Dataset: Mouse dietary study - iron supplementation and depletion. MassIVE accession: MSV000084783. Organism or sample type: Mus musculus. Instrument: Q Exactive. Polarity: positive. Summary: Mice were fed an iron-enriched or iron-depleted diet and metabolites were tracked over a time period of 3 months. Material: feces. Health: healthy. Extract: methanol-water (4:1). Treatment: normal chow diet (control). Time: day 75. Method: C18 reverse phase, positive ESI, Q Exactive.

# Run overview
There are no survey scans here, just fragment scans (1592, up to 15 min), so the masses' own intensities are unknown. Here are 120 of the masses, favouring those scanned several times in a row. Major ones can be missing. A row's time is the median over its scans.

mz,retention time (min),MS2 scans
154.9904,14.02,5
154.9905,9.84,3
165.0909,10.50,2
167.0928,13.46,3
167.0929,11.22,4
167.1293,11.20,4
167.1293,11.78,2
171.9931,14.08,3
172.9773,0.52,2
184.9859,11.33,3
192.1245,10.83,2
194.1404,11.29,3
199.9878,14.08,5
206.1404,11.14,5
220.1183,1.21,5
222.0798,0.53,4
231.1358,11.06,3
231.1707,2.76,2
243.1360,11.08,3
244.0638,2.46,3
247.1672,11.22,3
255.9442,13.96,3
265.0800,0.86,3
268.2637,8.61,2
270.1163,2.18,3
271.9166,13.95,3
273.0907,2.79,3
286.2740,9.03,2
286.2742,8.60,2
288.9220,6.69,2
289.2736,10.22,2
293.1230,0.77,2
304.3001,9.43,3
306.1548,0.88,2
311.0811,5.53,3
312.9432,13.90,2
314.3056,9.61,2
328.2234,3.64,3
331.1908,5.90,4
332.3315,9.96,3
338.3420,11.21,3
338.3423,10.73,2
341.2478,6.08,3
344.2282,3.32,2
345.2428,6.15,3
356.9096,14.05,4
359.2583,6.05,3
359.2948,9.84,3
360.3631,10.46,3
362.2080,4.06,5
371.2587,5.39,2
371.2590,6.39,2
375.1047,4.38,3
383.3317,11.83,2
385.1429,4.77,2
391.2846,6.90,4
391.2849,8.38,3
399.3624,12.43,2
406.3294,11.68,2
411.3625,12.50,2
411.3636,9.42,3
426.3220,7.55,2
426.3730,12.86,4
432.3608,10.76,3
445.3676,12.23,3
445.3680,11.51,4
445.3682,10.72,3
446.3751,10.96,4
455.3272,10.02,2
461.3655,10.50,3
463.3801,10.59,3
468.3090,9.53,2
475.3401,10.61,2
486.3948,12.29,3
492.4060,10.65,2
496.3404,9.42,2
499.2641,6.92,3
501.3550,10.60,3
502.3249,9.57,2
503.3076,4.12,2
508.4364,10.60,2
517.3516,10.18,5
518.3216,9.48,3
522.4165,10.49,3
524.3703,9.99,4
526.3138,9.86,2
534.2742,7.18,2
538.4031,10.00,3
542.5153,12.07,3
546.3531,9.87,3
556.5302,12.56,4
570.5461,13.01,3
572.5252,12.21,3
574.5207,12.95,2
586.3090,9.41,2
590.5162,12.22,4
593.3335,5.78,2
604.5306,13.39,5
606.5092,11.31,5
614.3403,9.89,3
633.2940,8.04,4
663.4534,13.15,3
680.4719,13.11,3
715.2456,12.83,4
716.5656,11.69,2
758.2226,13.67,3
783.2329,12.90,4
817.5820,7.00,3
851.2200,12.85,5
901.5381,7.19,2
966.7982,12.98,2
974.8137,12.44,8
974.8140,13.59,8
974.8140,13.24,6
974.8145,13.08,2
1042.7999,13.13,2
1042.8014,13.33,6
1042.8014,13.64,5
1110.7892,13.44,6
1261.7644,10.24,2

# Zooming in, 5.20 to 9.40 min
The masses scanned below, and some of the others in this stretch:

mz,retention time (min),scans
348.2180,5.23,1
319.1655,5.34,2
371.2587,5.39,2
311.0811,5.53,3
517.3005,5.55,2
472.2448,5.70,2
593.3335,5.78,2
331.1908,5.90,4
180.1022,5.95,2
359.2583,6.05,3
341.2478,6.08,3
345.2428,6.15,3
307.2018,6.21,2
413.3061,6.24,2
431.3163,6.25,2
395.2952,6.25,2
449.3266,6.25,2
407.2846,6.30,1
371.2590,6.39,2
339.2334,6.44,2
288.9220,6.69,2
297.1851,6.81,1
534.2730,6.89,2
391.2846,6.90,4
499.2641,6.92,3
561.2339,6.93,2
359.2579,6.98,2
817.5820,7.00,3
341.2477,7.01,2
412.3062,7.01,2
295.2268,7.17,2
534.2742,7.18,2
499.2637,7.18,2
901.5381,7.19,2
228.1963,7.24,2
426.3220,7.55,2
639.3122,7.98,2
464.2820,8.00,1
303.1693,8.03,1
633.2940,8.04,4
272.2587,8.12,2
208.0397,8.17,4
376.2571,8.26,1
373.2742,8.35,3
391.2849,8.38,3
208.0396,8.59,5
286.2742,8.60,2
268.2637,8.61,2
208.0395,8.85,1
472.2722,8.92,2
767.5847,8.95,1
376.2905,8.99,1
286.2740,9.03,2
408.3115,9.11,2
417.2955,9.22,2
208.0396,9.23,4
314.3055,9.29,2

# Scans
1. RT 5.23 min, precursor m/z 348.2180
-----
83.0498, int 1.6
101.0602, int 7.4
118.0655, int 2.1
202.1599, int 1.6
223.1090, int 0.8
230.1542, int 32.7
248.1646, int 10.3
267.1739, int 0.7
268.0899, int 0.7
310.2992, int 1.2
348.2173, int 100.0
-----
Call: Best ion formula, uncertain: C20H30NO4+.
Possible structures for C20H30NO4 [M]+ (probability):
O=C(O)CCCCCCCC=Cc1cccc[n+]1CCCCC(=O)O (in silico): 13%
O=C(O)CCCCCCCC=Cc1ccc[n+](CCCCC(=O)O)c1 (in silico): 4%
not listed: 83%
Annotated peaks:
m/z 83.0498 C5H7O+
m/z 101.0602 C5H9O2+
m/z 118.0655 C8H8N+
m/z 202.1599 C14H20N+ (loss of C6H10O4)
m/z 230.1542 C15H20NO+ (loss of C5H10O3)
m/z 248.1646 C15H22NO2+ (loss of C5H8O2)
m/z 348.2173 C20H30NO4+ precursor

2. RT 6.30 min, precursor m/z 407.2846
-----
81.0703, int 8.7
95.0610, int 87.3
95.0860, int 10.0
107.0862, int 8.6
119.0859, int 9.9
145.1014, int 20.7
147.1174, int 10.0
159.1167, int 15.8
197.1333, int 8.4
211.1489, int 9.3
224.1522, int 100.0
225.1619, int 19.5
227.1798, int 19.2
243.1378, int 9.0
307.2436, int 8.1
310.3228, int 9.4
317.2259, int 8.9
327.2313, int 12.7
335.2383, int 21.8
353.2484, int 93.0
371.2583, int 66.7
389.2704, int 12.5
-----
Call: Low-mass fragments fit 159.1167 C12H15+, 147.1174 C11H15+, 145.1014 C11H13+, 119.0859 C9H11+, 107.0862 C8H11+, 95.0860 C7H11+, 95.0610 C5H7N2+, 81.0703 C6H9+.

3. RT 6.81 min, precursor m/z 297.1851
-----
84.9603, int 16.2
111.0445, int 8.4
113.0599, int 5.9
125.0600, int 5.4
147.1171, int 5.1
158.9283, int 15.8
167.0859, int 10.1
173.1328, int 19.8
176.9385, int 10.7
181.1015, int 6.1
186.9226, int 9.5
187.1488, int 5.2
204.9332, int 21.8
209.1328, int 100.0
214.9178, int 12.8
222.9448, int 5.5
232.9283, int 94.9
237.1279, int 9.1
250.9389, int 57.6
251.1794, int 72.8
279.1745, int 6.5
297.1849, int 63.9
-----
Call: Composition C20H25O2+; not identified further.

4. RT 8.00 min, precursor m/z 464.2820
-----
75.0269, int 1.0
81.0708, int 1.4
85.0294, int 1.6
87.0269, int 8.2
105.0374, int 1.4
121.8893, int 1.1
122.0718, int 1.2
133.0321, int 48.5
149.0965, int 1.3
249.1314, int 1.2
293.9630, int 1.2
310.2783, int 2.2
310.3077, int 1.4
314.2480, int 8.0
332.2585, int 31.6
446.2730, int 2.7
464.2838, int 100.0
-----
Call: C26H42NO4S+; most likely C26H41NO4S as [M+H]+. No structure assigned.
Possible structures for C26H41NO4S [M+H]+ (probability):
CSCCC(N=C1CCC2C3CCC4CC(OC(C)=O)CCC4(C)C3CCC12C)C(=O)O: 24%
CSCCC(N=C1CCC2(C)C(CCC3C2CCC2(C)C3CCC2(O)C(C)=O)C1)C(=O)O (in silico): 3%
not listed: 73%
Annotated peaks:
m/z 87.0269 C4H7S+
m/z 133.0321 C5H9O2S+
m/z 314.2480 C21H32NO+ (loss of C5H10O3S)
m/z 332.2585 C21H34NO2+ (loss of C5H8O2S)
m/z 446.2730 C26H40NO3S+ (loss of H2O)
m/z 464.2838 C26H42NO4S+ precursor

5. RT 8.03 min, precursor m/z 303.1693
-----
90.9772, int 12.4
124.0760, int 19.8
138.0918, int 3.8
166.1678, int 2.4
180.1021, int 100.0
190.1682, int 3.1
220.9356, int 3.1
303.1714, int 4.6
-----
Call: Best ion formula, uncertain: C17H23N2O3+.
Annotated peaks:
m/z 124.0760 C7H10NO+ (loss of C10H13NO2)
m/z 180.1021 C10H14NO2+ (loss of C7H9NO)
m/z 303.1714 C17H23N2O3+ precursor

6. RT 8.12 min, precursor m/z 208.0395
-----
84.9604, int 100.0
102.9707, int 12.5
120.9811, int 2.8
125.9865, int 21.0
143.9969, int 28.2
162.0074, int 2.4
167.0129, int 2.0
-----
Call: Probably not a sample metabolite as such: calcium adduct ion, CaC7H10N3O2+.

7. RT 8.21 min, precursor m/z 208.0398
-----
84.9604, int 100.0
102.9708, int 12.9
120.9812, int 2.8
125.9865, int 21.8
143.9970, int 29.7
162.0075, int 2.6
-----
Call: Probably not a sample metabolite as such: calcium adduct ion, CaC7H10N3O2+.

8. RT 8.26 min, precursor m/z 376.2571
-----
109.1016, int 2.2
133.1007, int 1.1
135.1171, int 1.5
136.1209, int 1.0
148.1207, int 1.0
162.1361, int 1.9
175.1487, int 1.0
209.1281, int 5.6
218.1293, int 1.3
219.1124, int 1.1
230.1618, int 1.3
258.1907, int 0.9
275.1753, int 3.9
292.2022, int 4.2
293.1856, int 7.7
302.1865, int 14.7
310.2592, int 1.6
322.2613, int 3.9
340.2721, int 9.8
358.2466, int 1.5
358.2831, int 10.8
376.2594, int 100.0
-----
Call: Precursor loses H2O to 358.2466. Low-mass fragments fit 135.1171 C10H15+, 109.1016 C8H13+.

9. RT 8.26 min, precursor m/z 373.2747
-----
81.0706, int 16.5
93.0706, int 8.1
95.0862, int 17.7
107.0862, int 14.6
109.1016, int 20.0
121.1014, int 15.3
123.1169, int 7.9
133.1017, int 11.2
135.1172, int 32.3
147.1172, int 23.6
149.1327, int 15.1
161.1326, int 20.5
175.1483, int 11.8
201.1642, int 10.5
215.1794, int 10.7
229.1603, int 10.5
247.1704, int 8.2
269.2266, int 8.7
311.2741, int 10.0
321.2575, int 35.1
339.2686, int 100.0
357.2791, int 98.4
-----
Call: Composition C24H37O3+; not identified further.

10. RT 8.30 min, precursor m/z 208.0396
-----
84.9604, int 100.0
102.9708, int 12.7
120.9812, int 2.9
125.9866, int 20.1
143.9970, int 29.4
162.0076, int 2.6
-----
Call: Probably not a sample metabolite as such: calcium adduct ion, CaC7H10N3O2+.

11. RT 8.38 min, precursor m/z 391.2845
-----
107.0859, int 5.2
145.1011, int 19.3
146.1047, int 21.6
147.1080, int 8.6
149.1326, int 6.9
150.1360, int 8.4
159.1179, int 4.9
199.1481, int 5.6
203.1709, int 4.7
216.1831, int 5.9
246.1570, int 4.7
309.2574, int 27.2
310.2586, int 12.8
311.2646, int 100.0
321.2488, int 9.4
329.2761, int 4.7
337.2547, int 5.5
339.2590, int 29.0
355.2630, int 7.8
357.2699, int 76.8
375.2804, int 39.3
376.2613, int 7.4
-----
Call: Composition C24H39O4+; not identified further. This scan alone may not settle the call. Much of the strong signal is not assigned to this ion.

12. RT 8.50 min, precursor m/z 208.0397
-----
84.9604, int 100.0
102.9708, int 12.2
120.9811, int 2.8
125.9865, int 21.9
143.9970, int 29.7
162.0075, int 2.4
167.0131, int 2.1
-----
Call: Probably not a sample metabolite as such: calcium adduct ion, CaC7H10N3O2+.

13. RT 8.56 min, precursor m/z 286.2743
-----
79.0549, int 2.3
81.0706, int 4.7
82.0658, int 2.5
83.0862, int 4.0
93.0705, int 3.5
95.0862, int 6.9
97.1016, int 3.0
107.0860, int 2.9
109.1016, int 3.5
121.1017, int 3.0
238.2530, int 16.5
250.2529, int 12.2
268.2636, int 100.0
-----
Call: C17H36NO2+; most likely C17H35NO2 as [M+H]+. No structure assigned. Likely class: Organooxygen compounds.
Annotated peaks:
m/z 81.0706 C6H9+
m/z 95.0862 C7H11+
m/z 238.2530 C16H32N+ (loss of CH4O2)
m/z 250.2529 C17H32N+ (loss of 2 H2O)
m/z 268.2636 C17H34NO+ (loss of H2O)

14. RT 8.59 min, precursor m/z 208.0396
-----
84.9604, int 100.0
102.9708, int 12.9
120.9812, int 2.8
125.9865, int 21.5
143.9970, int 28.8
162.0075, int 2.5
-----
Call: Probably not a sample metabolite as such: calcium adduct ion, CaC7H10N3O2+.

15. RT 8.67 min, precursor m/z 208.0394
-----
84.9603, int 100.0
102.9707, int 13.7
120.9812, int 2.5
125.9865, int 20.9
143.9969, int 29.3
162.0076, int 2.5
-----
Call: Probably not a sample metabolite as such: calcium adduct ion, CaC7H10N3O2+.

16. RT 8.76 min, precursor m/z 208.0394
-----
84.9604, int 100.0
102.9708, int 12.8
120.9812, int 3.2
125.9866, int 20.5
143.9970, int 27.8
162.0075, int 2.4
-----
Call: Probably not a sample metabolite as such: calcium adduct ion, CaC7H10N3O2+.

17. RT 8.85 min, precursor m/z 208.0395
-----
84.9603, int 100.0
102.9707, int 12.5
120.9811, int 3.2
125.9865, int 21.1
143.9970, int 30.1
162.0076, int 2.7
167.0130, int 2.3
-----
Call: Probably not a sample metabolite as such: calcium adduct ion, CaC7H10N3O2+.

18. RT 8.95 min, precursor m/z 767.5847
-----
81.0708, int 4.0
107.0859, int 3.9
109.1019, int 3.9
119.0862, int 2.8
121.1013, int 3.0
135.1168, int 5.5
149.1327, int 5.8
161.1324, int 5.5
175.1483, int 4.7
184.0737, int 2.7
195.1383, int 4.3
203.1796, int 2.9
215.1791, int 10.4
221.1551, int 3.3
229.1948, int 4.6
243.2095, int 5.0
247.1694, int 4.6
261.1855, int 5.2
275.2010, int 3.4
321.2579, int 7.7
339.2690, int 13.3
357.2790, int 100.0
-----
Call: Tentatively CC(CCC(=O)OC1CCC2(C)C(CCC3C2CC(O)C2(C)C(C(C)CCC(=O)O)CCC32)C1)C1CCC2C3CCC4CC(O)CCC4(C)C3CC(O)C12C or a related isomer (C48H78O7, [M+H]+). Likely class: Steroids and steroid derivatives.
Annotated peaks:
m/z 135.1168 C10H15+
m/z 149.1327 C11H17+
m/z 161.1324 C12H17+
m/z 175.1483 C13H19+
m/z 195.1383 C12H19O2+
m/z 229.1948 C17H25+
m/z 247.1694 C16H23O2+
m/z 261.1855 C17H25O2+
m/z 321.2579 C24H33+
m/z 339.2690 C24H35O+
m/z 357.2790 C24H37O2+

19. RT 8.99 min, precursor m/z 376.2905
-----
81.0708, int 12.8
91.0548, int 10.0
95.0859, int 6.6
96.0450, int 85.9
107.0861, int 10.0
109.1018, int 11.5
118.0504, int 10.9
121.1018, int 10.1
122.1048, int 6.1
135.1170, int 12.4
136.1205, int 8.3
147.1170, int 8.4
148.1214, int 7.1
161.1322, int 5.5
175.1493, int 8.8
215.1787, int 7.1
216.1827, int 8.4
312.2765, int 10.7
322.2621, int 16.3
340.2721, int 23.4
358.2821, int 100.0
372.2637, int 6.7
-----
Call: Low-mass fragments fit 147.1170 C11H15+, 135.1170 C10H15+, 121.1018 C9H13+, 118.0504 C4H8NO3+, 109.1018 C8H13+, 107.0861 C8H11+, 96.0450 C5H6NO+, 95.0859 C7H11+, 91.0548 C7H7+.

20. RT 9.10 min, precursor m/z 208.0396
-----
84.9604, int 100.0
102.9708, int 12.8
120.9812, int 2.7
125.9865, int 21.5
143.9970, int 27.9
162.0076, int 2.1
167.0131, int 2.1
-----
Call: Probably not a sample metabolite as such: calcium adduct ion, CaC7H10N3O2+.

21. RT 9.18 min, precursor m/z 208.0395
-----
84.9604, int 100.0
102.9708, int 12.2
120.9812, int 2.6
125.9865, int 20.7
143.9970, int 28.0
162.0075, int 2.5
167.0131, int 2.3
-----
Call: Probably not a sample metabolite as such: calcium adduct ion, CaC7H10N3O2+.

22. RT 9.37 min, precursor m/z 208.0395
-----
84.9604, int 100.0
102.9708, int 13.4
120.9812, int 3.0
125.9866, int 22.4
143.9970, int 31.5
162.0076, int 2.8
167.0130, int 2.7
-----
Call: Probably not a sample metabolite as such: calcium adduct ion, CaC7H10N3O2+.

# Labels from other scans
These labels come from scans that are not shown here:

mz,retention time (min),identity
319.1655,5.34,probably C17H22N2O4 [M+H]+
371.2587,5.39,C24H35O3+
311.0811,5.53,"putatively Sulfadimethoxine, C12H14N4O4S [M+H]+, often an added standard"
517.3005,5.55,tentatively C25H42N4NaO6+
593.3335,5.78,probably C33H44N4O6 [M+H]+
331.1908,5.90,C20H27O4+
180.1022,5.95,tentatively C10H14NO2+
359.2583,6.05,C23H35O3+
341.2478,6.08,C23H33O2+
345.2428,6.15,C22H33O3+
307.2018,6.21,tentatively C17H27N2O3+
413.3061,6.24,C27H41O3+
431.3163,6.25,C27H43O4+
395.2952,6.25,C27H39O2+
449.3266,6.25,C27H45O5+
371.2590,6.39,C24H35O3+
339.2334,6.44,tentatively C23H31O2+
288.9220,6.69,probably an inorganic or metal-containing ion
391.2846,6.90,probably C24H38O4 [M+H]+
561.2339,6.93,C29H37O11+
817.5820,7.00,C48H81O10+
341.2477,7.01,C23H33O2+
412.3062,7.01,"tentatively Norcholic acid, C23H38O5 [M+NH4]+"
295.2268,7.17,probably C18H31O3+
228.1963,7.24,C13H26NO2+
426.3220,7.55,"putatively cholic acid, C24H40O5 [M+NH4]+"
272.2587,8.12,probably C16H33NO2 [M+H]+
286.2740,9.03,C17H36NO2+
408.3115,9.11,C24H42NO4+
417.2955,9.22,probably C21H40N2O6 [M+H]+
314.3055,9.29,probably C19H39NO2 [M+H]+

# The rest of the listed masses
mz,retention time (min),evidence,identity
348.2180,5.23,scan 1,tentatively C20H30NO4+
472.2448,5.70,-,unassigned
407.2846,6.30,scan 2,unassigned
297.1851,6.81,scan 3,probably C20H25O2+
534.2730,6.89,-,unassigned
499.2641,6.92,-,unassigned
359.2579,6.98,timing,probably [M+H-2H2O]+ of the molecule that gives 412.3062 (tentatively Norcholic acid)
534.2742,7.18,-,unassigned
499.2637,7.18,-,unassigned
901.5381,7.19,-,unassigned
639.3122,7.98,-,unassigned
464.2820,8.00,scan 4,probably C26H41NO4S [M+H]+
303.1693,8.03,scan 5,tentatively C17H23N2O3+
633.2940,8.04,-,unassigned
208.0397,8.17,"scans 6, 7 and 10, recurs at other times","probably a calcium adduct ion (perhaps background, or a peak's tail)"
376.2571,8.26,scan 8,unassigned
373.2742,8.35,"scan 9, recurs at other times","probably C24H37O3+ (perhaps background, or a peak's tail)"
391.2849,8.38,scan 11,probably C24H39O4+ (the spectrum may be mixed)
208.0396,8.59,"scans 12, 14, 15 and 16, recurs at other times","probably a calcium adduct ion (perhaps background, or a peak's tail)"
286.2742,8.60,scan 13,probably C17H35NO2 [M+H]+
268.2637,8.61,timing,probably [M+H-H2O]+ of the molecule that gives 286.2742 (C17H35NO2)
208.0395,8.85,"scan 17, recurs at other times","probably a calcium adduct ion (perhaps background, or a peak's tail)"
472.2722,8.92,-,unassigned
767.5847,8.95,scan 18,"tentatively CC(CCC(=O)OC1CCC2(C)C(CCC3C2CC(O)C2(C)C(C(C)CCC(=O)O)CCC32)C1)C1CCC2C3CCC4CC(O)CCC4(C)C3CC(O)C12C or an isomer, C48H78O7 [M+H]+"
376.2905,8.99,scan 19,unassigned
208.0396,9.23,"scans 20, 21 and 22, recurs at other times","probably a calcium adduct ion (perhaps background, or a peak's tail)"

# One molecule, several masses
- At 7.01 min, 2 masses probably come from one molecule, tentatively Norcholic acid (C23H38O5): 412.3062 [M+NH4]+ and 359.2579 [M+H-2H2O]+.
- At 8.60 min, 2 masses probably come from one molecule, C17H35NO2: 286.2742 [M+H]+ and 268.2637 [M+H-H2O]+.